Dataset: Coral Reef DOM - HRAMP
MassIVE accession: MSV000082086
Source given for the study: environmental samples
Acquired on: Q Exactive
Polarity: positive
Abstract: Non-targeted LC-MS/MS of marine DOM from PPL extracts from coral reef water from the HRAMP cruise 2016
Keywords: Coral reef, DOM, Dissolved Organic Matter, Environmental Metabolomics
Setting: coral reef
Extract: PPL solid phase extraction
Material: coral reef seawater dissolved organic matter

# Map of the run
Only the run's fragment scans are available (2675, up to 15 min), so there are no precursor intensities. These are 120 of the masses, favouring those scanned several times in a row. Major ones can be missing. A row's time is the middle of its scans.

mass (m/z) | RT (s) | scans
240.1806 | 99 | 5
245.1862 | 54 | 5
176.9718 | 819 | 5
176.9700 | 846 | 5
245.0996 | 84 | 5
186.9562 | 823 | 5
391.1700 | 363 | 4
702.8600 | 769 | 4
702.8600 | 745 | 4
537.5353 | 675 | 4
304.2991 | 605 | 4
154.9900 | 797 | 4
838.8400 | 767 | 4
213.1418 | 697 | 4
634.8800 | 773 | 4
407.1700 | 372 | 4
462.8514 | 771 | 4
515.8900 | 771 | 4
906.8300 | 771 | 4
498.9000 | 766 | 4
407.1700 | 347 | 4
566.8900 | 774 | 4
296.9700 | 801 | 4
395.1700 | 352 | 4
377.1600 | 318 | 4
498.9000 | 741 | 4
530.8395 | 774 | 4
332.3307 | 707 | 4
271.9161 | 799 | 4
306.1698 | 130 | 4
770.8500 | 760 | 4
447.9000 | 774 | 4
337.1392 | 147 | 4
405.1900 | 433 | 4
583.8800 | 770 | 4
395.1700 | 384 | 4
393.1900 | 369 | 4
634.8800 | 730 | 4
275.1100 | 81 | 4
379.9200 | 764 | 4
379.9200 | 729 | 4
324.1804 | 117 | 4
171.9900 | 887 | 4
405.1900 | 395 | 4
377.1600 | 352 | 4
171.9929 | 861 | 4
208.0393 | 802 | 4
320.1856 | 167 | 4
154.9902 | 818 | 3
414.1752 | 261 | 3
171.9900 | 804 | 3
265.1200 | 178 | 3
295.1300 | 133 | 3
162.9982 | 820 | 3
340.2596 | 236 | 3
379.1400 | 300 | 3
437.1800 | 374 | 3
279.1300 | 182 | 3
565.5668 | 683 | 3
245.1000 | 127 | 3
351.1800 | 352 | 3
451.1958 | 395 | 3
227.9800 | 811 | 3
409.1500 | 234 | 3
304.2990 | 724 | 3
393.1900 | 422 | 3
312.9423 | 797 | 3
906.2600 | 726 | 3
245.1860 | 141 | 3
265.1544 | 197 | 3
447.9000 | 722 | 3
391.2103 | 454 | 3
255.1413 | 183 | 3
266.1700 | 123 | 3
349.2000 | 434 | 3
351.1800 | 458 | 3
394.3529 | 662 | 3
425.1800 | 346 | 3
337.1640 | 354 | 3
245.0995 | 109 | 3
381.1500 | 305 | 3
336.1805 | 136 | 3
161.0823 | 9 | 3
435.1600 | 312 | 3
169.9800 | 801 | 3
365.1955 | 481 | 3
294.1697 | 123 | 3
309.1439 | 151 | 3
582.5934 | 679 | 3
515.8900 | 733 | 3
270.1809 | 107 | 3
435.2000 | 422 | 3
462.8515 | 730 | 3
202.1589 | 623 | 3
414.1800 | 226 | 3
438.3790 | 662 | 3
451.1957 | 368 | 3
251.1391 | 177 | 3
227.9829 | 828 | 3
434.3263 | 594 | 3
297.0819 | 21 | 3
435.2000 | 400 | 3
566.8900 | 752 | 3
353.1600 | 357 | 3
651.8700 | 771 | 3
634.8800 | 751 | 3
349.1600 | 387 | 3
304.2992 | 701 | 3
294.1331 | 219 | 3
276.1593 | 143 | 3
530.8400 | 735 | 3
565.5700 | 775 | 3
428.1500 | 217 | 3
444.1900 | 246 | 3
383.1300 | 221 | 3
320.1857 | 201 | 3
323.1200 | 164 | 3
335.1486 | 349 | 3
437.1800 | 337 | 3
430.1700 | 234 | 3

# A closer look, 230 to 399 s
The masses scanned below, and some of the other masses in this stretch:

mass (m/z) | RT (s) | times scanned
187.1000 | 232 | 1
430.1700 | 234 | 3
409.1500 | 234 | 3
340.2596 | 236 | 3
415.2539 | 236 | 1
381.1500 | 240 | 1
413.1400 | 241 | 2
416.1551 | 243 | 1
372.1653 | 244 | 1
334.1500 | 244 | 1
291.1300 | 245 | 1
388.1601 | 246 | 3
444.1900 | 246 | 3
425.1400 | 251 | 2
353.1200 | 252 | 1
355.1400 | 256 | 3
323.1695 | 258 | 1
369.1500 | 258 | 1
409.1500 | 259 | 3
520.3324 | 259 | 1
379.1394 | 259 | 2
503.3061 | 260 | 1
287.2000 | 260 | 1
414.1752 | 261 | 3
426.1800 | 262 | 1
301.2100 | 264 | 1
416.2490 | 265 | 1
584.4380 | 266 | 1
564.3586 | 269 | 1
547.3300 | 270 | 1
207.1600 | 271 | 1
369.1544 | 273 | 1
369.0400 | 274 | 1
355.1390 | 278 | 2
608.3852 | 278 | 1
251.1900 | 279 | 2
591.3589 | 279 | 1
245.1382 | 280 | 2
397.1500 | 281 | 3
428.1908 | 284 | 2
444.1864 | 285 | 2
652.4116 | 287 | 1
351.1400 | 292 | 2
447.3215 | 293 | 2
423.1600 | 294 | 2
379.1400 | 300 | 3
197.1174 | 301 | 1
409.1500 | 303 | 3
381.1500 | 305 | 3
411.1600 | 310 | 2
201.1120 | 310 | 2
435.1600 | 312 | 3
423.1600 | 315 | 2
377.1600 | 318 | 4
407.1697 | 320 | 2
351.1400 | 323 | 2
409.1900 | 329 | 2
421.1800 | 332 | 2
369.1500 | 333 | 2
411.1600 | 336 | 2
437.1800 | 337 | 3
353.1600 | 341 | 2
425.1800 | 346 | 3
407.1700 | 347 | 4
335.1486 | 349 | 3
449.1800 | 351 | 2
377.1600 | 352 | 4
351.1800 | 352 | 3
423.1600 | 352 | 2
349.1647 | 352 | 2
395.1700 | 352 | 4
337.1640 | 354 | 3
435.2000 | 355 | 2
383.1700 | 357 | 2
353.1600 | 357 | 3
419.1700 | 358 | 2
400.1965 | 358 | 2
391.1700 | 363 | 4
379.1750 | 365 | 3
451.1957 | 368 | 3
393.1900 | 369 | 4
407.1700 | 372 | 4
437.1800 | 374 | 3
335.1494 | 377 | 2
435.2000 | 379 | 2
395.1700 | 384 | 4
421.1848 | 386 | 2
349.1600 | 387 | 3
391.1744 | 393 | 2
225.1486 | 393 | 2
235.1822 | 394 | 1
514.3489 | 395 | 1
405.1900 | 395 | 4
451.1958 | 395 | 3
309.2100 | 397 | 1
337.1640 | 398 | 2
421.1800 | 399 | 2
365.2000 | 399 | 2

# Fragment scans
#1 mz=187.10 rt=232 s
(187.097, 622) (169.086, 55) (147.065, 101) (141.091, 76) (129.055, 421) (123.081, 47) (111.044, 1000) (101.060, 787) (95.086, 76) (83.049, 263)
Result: Small ions: 95.086 C7H11+.

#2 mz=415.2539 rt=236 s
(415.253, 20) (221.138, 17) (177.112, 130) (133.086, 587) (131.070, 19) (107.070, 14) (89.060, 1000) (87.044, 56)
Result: C18H38O10, [M+H]+: Nonaethylene glycol or an isomer (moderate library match). OCCOCCOCCOCCOCCOCCOCCOCCOCCO.
Peaks:
- 415.253: C18H39O10+ (precursor)
- 221.138: C10H21O5+
- 177.112: C8H17O4+
- 133.086: C6H13O3+
- 131.070: C6H11O3+
- 107.070: C4H11O3+
- 89.060: C4H9O2+
- 87.044: C4H7O2+

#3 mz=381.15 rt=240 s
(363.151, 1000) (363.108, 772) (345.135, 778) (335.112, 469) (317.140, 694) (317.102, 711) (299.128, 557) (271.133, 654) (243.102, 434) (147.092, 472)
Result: Likely calcium adduct ion: CaC14H31NO6S+.

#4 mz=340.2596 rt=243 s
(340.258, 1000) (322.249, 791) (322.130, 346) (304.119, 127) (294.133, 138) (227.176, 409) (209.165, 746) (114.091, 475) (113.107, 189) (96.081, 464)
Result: Small ions: 114.091 C6H12NO+, 113.107 C6H13N2+, 96.081 C6H10N+.

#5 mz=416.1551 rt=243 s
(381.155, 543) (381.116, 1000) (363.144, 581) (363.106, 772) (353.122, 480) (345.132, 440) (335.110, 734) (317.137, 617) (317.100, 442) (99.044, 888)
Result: Small ions: 99.044 C5H7O2+.

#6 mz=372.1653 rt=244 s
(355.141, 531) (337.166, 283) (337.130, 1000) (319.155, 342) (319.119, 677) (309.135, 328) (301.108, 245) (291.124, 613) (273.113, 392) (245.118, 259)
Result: Unknown.

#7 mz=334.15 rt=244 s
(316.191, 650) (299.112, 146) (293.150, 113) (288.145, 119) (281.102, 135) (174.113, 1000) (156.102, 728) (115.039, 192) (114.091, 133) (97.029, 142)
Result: Small ions: 174.113 C8H16NO3+, 156.102 C8H14NO2+, 115.039 C5H7O3+, 114.091 C6H12NO+, 97.029 C5H5O2+.

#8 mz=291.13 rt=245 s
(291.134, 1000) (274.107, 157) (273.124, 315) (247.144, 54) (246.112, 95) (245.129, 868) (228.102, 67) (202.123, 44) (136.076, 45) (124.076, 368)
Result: Small ions: 136.076 C8H10NO+, 124.076 C7H10NO+.

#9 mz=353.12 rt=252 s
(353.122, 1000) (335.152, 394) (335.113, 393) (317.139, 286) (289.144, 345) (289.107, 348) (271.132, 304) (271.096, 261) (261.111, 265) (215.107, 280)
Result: Likely calcium adduct ion: CaC15H25N2O3S+.

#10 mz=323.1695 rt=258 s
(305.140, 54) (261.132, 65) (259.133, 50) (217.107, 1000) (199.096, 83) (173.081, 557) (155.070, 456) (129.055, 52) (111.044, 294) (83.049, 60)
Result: Small ions: 173.081 C8H13O4+, 155.070 C8H11O3+, 129.055 C6H9O3+, 111.044 C6H7O2+, 83.049 C5H7O+.

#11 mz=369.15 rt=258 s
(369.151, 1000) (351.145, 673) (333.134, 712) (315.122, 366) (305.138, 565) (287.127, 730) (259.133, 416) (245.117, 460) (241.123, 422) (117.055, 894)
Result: Likely calcium adduct ion: CaC13H31NO6S+.

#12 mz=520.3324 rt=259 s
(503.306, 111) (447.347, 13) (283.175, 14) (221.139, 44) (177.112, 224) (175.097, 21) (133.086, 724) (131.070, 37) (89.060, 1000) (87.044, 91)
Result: C22H46O12, seen as [M+NH4]+. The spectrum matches undecaethylene glycol, OCCOCCOCCOCCOCCOCCOCCOCCOCCOCCOCCO (MSI level 2).
Peaks:
- 503.306: C22H47O12+ (NH3 lost)
- 221.139: C10H21O5+ (piece *CCOCCOCCOCCOCCO)
- 177.112: C8H17O4+ (piece *CCOCCOCCOCCO)
- 175.097: C8H15O4+
- 133.086: C6H13O3+ (piece *CCOCCOCCO)
- 131.070: C6H11O3+
- 89.060: C4H9O2+ (piece *CCOCCO)
- 87.044: C4H7O2+

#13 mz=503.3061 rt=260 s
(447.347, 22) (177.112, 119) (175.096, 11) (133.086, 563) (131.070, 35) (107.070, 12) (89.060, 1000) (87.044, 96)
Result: Comes out with scan 12, and together they fit one molecule, C22H46O12, as [M+NH4]+ there and [M+H]+ here. [M+H]+, C22H46O12, OCCOCCOCCOCCOCCOCCOCCOCCOCCOCCOCCO, undecaethylene glycol [level 2].
Peaks:
- 177.112: C8H17O4+ (piece *CCOCCOCCOCCO)
- 175.096: C8H15O4+
- 133.086: C6H13O3+ (piece *CCOCCOCCO)
- 131.070: C6H11O3+
- 107.070: C4H11O3+ (piece *OCCOCCO)
- 89.060: C4H9O2+ (piece *CCOCCO)
- 87.044: C4H7O2+

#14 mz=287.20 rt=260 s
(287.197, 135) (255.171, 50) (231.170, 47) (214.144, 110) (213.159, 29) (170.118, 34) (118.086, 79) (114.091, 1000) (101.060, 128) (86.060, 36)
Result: Small ions: 101.060 C5H9O2+.

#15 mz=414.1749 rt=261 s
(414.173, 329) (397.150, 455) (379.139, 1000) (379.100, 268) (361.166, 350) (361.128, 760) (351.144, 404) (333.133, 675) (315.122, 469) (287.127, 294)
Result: Unknown.

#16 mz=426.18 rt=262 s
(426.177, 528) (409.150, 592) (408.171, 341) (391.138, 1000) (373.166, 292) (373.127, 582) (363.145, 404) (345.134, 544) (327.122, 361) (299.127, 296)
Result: Not annotated.

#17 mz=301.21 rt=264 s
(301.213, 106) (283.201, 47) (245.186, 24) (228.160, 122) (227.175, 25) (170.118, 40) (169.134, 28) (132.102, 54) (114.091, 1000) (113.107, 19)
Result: Small ions: 132.102 C6H14NO2+.

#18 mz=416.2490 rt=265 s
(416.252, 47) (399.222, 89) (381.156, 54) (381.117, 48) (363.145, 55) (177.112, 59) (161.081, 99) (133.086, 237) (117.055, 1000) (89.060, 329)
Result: Small ions: 161.081 C7H13O4+, 133.086 C6H13O3+, 117.055 C5H9O3+, 89.060 C4H9O2+.

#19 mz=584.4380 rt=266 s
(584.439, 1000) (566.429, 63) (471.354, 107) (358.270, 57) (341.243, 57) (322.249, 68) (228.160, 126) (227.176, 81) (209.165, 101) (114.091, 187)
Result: Small ions: 114.091 C6H12NO+.

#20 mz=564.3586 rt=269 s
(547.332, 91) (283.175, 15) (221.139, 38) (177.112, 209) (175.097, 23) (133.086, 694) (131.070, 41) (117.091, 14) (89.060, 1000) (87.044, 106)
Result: Neutral formula C24H50O13 ([M+NH4]+); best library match dodecaethylene glycol, SMILES C(COCCOCCOCCOCCOCCOCCOCCOCCO)OCCOCCOCCO.
Peaks:
- 547.332: C24H51O13+ (NH3 lost)
- 221.139: C10H21O5+ (piece *CCOCCOCCOCCOCCO)
- 177.112: C8H17O4+ (piece *CCOCCOCCOCCO)
- 175.097: C8H15O4+
- 133.086: C6H13O3+ (piece *CCOCCOCCO)
- 131.070: C6H11O3+
- 117.091: C6H13O2+
- 89.060: C4H9O2+ (piece *CCOCCO)
- 87.044: C4H7O2+

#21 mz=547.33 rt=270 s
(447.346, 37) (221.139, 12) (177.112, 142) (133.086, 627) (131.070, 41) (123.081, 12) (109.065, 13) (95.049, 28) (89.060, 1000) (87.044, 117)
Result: Elutes with scan 20, and together they fit one molecule, C24H50O13, as [M+NH4]+ there and [M+H]+ here. Going by this scan only: Small ions: 133.086 C6H13O3+, 89.060 C4H9O2+, 87.044 C4H7O2+.

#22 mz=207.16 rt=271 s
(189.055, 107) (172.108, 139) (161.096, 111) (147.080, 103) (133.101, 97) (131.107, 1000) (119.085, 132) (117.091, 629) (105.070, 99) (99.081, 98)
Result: Small ions: 133.101 C10H13+, 131.107 C7H15O2+, 117.091 C6H13O2+.

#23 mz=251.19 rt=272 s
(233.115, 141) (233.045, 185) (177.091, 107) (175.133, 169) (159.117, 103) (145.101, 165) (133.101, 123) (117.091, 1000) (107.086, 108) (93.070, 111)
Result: Unknown.

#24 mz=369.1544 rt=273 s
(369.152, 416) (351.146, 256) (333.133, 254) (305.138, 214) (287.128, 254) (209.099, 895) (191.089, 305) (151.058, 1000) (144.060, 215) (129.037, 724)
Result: Unassigned.

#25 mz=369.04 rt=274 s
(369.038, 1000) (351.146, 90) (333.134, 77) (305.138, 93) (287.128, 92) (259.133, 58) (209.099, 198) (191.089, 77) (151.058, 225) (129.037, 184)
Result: No annotation.

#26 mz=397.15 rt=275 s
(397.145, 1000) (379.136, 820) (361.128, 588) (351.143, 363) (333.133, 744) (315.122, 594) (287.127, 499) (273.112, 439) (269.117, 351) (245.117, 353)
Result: Not annotated.

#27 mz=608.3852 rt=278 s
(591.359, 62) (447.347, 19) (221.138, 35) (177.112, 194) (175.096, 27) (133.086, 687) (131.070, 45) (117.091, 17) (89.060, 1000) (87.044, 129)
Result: C26H54O14, [M+NH4]+: HO-PEG13-OH or an isomer (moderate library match). OCCOCCOCCOCCOCCOCCOCCOCCOCCOCCOCCOCCOCCO.
Peaks:
- 221.138: C10H21O5+
- 177.112: C8H17O4+
- 133.086: C6H13O3+
- 117.091: C6H13O2+
- 89.060: C4H9O2+
- 87.044: C4H7O2+

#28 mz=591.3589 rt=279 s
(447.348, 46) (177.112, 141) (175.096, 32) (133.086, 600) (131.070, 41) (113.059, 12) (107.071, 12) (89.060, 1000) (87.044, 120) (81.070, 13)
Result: Comes out with scan 27, and together they fit one molecule, C26H54O14, as [M+NH4]+ there and [M+H]+ here. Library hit: HO-PEG13-OH; C26H54O14; [M+H]+; OCCOCCOCCOCCOCCOCCOCCOCCOCCOCCOCCOCCOCCO.
Peaks:
- 177.112: C8H17O4+ (piece *CCOCCOCCOCCO)
- 175.096: C8H15O4+
- 133.086: C6H13O3+ (piece *CCOCCOCCO)
- 131.070: C6H11O3+
- 89.060: C4H9O2+ (piece *CCOCCO)
- 87.044: C4H7O2+

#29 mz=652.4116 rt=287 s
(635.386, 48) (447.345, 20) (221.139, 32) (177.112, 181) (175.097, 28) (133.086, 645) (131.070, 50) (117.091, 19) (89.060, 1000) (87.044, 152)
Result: Tentative: HO-PEG14-OH (C28H58O15, [M+NH4]+), OCCOCCOCCOCCOCCOCCOCCOCCOCCOCCOCCOCCOCCOCCO, or a close isomer.
Peaks:
- 635.386: C28H59O15+ (NH3 lost)
- 221.139: C10H21O5+
- 177.112: C8H17O4+
- 175.097: C8H15O4+
- 133.086: C6H13O3+
- 131.070: C6H11O3+
- 117.091: C6H13O2+
- 89.060: C4H9O2+
- 87.044: C4H7O2+

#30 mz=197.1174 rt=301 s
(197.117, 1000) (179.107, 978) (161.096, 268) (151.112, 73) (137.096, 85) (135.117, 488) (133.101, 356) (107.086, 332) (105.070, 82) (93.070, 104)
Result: [M+H]+ of Loliolide (C11H16O3); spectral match. CC1(C)CC(O)CC2(C)OC(=O)C=C12.
Peaks:
- 197.117: C11H17O3+ (precursor)
- 179.107: C11H15O2+ (H2O lost)
- 161.096: C11H13O+ (2 H2O lost)
- 151.112: C10H15O+ (CH2O2 lost)
- 137.096: C9H13O+ (C2H4O2 lost)
- 135.117: C10H15+ (CH2O3 lost)
- 133.101: C10H13+ (CH2O2 + H2O lost)
- 107.086: C8H11+ (C3H6O3 lost)
- 105.070: C8H9+ (C3H8O3 lost)
- 93.070: C7H9+

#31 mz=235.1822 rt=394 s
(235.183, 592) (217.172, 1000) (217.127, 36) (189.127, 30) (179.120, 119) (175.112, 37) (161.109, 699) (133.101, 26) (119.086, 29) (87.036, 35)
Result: Not annotated.

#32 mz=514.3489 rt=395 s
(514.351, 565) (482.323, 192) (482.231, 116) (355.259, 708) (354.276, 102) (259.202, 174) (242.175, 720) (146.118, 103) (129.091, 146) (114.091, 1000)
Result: Small ions: 146.118 C7H16NO2+, 129.091 C7H13O2+, 114.091 C6H12NO+.

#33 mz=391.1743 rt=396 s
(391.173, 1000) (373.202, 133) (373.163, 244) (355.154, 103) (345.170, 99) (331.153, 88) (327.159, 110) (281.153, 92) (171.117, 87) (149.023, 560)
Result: Small ions: 171.117 C13H15+.

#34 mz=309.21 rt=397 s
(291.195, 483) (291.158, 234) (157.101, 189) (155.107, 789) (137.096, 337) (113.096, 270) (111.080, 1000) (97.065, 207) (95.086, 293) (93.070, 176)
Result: Possibly a dimer of the ion at 155.107. Small ions: 97.065 C6H9O+, 95.086 C7H11+, 93.070 C7H9+.

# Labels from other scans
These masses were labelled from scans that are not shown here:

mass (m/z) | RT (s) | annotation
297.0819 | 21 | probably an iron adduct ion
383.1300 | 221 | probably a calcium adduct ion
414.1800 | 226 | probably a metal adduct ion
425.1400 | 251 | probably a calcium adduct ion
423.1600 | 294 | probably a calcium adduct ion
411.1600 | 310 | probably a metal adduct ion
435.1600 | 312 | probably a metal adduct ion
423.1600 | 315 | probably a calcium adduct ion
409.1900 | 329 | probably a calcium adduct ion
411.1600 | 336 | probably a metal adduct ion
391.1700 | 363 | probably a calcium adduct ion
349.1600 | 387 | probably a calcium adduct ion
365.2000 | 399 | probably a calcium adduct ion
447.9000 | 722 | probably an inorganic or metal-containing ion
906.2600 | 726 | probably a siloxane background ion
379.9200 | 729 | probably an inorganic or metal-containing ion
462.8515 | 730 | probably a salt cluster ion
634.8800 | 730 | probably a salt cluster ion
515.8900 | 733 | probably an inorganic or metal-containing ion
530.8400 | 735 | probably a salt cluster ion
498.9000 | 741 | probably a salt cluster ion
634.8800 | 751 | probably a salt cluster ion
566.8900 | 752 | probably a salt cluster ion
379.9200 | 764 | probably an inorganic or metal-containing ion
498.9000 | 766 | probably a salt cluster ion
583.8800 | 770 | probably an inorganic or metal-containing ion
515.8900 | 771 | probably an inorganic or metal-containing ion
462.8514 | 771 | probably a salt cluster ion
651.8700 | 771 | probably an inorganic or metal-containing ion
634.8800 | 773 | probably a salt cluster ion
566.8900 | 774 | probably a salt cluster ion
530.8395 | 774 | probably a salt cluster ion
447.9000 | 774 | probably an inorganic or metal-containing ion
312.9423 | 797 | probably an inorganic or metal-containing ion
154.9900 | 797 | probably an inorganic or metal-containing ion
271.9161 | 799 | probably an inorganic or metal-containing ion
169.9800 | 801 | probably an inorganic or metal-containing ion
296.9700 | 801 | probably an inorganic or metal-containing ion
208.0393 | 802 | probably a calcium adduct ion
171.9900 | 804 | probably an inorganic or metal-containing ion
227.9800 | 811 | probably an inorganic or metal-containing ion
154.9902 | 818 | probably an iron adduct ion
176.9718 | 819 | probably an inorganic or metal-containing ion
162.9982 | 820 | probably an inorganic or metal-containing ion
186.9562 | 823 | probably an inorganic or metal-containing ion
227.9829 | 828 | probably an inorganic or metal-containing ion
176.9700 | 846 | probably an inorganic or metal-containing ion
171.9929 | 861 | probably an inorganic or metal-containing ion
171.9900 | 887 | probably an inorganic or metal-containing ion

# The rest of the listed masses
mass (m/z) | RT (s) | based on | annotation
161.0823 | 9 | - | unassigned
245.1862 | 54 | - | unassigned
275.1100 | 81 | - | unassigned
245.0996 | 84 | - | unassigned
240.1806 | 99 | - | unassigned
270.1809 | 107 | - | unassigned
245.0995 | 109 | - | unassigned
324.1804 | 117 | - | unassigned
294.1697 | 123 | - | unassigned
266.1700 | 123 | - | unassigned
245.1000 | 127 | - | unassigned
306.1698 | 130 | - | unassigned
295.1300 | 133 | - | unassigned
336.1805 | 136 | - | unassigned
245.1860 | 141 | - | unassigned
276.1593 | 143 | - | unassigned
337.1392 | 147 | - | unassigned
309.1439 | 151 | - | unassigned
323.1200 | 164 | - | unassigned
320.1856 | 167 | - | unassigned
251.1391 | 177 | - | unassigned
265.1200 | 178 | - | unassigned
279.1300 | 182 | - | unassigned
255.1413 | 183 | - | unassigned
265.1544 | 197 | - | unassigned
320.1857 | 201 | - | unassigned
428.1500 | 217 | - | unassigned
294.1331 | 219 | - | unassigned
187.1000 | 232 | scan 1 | unassigned
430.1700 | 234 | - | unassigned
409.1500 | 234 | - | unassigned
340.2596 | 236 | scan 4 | unassigned
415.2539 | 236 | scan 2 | tentatively Nonaethylene glycol or an isomer, C18H38O10 [M+H]+, usually a lab contaminant
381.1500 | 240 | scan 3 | probably a calcium adduct ion
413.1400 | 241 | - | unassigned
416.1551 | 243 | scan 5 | unassigned
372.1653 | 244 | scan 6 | unassigned
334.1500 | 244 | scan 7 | unassigned
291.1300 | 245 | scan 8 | unassigned
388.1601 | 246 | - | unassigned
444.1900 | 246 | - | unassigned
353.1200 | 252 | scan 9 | probably a calcium adduct ion
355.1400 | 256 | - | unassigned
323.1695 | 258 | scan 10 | unassigned
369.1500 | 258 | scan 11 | probably a calcium adduct ion
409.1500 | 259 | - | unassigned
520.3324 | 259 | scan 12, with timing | probably [M+NH4]+ of the molecule that gives 503.3061 (putatively undecaethylene glycol), usually a lab contaminant
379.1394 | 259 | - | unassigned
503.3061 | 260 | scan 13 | putatively undecaethylene glycol, C22H46O12 [M+H]+, usually a lab contaminant
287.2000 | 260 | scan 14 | unassigned
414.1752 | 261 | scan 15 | unassigned
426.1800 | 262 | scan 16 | unassigned
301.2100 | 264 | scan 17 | unassigned
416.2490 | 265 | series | likely an ethoxylated polymer, in a series 44.026 Da apart in neutral mass
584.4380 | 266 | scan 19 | unassigned
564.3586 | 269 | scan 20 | putatively dodecaethylene glycol, C24H50O13 [M+NH4]+, usually a lab contaminant
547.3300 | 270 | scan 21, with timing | probably [M+H]+ of the molecule that gives 564.3586 (putatively dodecaethylene glycol), usually a lab contaminant
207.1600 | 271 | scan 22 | unassigned
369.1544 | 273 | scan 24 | unassigned
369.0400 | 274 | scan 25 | unassigned
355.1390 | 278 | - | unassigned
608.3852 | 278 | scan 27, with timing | probably [M+NH4]+ of the molecule that gives 591.3589 (putatively HO-PEG13-OH), usually a lab contaminant
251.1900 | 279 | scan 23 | unassigned
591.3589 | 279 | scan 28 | putatively HO-PEG13-OH, C26H54O14 [M+H]+, usually a lab contaminant
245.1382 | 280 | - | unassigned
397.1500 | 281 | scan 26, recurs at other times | unassigned (perhaps background, or a peak's tail)
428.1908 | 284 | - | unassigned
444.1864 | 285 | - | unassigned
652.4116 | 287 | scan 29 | tentatively HO-PEG14-OH or an isomer, C28H58O15 [M+NH4]+, usually a lab contaminant
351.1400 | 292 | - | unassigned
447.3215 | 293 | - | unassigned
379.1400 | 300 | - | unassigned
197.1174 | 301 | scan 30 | putatively Loliolide, C11H16O3 [M+H]+
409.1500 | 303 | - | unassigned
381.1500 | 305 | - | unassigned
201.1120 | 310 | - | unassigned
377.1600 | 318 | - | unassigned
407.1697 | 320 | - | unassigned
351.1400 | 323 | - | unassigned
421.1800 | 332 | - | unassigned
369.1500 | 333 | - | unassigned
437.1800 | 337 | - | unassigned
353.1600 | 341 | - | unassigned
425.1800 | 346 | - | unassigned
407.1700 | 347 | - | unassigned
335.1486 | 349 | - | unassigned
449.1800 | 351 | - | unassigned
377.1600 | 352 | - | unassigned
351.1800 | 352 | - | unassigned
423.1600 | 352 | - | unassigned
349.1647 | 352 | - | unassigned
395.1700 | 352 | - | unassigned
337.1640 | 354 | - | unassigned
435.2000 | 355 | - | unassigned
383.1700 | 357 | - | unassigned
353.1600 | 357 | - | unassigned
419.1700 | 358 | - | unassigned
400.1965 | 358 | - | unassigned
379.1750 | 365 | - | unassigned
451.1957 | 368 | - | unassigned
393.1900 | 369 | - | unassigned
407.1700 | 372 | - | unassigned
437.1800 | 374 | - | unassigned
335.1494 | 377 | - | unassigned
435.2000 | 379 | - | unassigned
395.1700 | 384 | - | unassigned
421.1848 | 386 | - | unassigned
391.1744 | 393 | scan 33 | unassigned
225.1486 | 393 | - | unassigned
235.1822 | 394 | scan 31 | unassigned
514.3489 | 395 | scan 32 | unassigned
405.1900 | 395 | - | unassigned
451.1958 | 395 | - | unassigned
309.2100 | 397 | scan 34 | unassigned
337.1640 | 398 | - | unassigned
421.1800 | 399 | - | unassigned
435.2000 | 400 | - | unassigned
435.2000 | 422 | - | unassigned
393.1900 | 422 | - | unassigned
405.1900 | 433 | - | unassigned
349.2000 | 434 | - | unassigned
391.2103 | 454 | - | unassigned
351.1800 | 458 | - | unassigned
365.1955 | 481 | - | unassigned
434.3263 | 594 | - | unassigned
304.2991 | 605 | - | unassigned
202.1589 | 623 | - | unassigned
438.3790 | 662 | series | likely an ethoxylated polymer, in a series 44.026 Da apart in neutral mass
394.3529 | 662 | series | likely an ethoxylated polymer, in a series 44.026 Da apart in neutral mass
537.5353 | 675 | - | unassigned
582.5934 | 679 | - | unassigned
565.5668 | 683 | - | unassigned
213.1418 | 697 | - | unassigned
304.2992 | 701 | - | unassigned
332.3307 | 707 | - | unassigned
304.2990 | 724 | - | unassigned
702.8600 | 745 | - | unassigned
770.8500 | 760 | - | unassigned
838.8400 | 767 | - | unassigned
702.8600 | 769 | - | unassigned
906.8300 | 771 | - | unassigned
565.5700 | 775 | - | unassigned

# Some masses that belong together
- At 260 s, 2 masses probably come from one molecule, putatively undecaethylene glycol (C22H46O12), usually a lab contaminant: 503.3061 [M+H]+ and 520.3324 [M+NH4]+.
- At 269 s, 2 masses probably come from one molecule, putatively dodecaethylene glycol (C24H50O13), usually a lab contaminant: 564.3586 [M+NH4]+ and 547.3300 [M+H]+.
- At 279 s, 2 masses probably come from one molecule, putatively HO-PEG13-OH (C26H54O14), usually a lab contaminant: 591.3589 [M+H]+ and 608.3852 [M+NH4]+.